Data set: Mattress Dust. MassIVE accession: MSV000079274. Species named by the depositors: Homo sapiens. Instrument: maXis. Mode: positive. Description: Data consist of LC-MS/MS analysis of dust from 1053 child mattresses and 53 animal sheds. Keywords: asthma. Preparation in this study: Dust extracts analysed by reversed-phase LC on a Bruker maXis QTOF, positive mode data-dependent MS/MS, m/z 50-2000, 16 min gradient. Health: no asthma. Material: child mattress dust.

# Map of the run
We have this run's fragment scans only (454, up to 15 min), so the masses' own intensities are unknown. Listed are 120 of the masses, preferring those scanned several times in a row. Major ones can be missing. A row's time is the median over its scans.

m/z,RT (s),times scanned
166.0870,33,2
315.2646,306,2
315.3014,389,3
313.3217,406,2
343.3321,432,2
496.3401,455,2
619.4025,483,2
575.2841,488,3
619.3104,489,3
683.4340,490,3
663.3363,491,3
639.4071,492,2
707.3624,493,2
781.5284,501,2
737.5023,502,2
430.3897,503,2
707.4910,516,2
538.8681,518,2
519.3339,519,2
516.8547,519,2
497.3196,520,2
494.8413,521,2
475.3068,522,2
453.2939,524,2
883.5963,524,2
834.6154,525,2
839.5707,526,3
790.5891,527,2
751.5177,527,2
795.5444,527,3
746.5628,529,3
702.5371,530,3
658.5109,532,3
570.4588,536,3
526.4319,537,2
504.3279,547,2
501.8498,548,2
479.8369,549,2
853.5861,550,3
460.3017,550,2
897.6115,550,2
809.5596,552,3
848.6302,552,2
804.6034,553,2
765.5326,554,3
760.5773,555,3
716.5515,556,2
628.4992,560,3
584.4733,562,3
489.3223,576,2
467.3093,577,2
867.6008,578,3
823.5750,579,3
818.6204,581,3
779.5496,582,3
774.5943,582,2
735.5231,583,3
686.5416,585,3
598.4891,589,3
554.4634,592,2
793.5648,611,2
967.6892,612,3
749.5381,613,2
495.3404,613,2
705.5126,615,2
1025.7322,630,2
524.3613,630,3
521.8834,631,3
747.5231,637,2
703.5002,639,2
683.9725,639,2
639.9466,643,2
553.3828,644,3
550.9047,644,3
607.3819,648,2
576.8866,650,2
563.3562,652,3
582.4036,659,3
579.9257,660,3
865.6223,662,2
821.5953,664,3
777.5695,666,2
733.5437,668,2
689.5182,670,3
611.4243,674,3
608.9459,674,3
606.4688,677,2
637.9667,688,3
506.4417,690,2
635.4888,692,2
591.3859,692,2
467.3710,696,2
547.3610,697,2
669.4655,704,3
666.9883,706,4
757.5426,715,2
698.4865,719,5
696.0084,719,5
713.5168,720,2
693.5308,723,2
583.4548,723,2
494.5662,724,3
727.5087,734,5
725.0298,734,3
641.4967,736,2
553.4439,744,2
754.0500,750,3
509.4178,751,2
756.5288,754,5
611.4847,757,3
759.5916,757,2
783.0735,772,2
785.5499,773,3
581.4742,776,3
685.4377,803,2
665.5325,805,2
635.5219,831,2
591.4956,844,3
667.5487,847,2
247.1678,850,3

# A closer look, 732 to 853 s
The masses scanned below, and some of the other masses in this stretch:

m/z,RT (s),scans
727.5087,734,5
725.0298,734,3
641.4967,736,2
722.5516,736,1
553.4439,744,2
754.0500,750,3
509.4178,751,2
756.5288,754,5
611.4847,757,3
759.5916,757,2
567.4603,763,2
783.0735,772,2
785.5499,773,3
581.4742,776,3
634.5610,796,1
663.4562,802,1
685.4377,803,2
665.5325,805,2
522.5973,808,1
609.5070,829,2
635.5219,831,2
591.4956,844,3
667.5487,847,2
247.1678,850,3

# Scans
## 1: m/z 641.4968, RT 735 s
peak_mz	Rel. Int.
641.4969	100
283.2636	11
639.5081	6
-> Best ion formula, uncertain: C35H70NaO8+. A better scan would help confirm this.
Ranked candidates for C35H70O8 [M+Na]+: CCCCCCCCCCCCCCCC(=O)OCCOCCOCCOCCOCCOCCOCCCCCCC, p=29%; none of these, p=71%
Peak formulas, by exact mass: 283.2636: C18H35O2+; 641.4969: C35H70NaO8+ (precursor)

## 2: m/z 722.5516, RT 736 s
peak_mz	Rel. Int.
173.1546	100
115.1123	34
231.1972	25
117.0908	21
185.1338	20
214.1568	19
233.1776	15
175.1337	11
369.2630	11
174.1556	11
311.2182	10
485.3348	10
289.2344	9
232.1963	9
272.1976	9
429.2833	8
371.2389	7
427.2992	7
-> Ranked ion formulas (unconfirmed): C42H76NO8+, score 0.15. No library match.

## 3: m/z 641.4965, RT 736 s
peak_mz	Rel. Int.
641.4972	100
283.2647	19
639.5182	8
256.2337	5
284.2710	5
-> Best ion formula, uncertain: C35H70NaO8+. A better scan would help confirm this.
Ranked candidates for C35H70O8 [M+Na]+: CCCCCCCCCCCCCCCC(=O)OCCOCCOCCOCCOCCOCCOCCCCCCC, p=29%; none of these, p=71%
Peak formulas, by exact mass: 283.2647: C18H35O2+; 641.4972: C35H70NaO8+ (precursor)

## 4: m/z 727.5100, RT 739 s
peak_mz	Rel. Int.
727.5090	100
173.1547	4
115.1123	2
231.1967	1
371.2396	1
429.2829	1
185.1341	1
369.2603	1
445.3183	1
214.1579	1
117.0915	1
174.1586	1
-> Ranked ion formulas (unconfirmed): C44H71O8+, score 0.17; C39H71N2O10+, score 0.10. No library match.

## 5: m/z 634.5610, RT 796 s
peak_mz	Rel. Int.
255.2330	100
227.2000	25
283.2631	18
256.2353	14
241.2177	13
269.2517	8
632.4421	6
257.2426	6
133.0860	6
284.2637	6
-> Best ion formula, uncertain: C36H76NO7+.
Peak formulas, by exact mass: 227.2000: C14H27O2+; 241.2177: C15H29O2+; 255.2330: C16H31O2+; 283.2631: C18H35O2+

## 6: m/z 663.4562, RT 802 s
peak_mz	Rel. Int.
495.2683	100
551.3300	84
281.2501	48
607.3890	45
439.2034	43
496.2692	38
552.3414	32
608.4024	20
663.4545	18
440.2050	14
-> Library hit: Tris(2,4-di-tert-butylphenyl)phosphate; C42H63O4P; [M+H]+; CC(C)(C)c1ccc(OP(=O)(Oc2ccc(C(C)(C)C)cc2C(C)(C)C)Oc2ccc(C(C)(C)C)cc2C(C)(C)C)c(C(C)(C)C)c1. Class: Organic acids and derivatives > Organic phosphoric acids and derivatives.
Peak formulas, by exact mass: 439.2034: C26H32O4P+; 495.2683: C30H40O4P+; 551.3300: C34H48O4P+; 607.3890: C38H56O4P+; 663.4545: C42H64O4P+ (precursor)

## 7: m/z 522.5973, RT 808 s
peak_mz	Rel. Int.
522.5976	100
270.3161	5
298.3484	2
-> Ion formula C36H76N+; adduct and structure open. Class: Organonitrogen compounds.
Peak formulas, by exact mass: 270.3161: C18H40N+; 298.3484: C20H44N+; 522.5976: C36H76N+ (precursor)

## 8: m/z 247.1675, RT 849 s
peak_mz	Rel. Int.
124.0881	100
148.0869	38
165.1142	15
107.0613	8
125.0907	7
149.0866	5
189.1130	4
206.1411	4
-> Best ion formula, uncertain: C12H19N6+.
Peak formulas, by exact mass: 107.0613: C6H7N2+; 124.0881: C6H10N3+; 148.0869: C8H10N3+; 165.1142: C8H13N4+; 189.1130: C10H13N4+

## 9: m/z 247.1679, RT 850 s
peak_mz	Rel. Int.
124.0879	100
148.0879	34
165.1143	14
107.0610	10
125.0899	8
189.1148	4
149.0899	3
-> Best ion formula, uncertain: C12H19N6+.
Peak formulas, by exact mass: 107.0610: C6H7N2+; 124.0879: C6H10N3+; 148.0879: C8H10N3+; 165.1143: C8H13N4+; 189.1148: C10H13N4+

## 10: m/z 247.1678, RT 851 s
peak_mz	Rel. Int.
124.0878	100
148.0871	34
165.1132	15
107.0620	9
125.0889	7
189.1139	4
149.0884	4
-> Best ion formula, uncertain: C12H19N6+.
Peak formulas, by exact mass: 107.0620: C6H7N2+; 124.0878: C6H10N3+; 148.0871: C8H10N3+; 165.1132: C8H13N4+; 189.1139: C10H13N4+

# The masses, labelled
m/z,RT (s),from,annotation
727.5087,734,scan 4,not assigned
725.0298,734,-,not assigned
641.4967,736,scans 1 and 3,tentatively C35H70NaO8+
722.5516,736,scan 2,not assigned
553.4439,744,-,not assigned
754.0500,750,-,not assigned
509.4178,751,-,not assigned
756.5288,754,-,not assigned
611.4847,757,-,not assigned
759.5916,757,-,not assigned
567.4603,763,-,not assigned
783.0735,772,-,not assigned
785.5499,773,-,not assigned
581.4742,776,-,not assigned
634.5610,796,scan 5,tentatively C36H76NO7+
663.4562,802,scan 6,"putatively Tris(2,4-di-tert-butylphenyl)phosphate, C42H63O4P [M+H]+, usually a lab contaminant"
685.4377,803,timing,"probably [M+Na]+ of the molecule that gives 663.4562 (putatively Tris(2,4-di-tert-butylphenyl)phosphate), usually a lab contaminant"
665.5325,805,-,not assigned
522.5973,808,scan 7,C36H76N+
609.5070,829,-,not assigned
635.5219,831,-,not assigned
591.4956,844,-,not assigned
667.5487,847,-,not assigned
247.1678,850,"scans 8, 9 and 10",tentatively C12H19N6+

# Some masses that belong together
- At 802 s, 2 masses probably come from one molecule, putatively Tris(2,4-di-tert-butylphenyl)phosphate (C42H63O4P), usually a lab contaminant: 663.4562 [M+H]+ and 685.4377 [M+Na]+.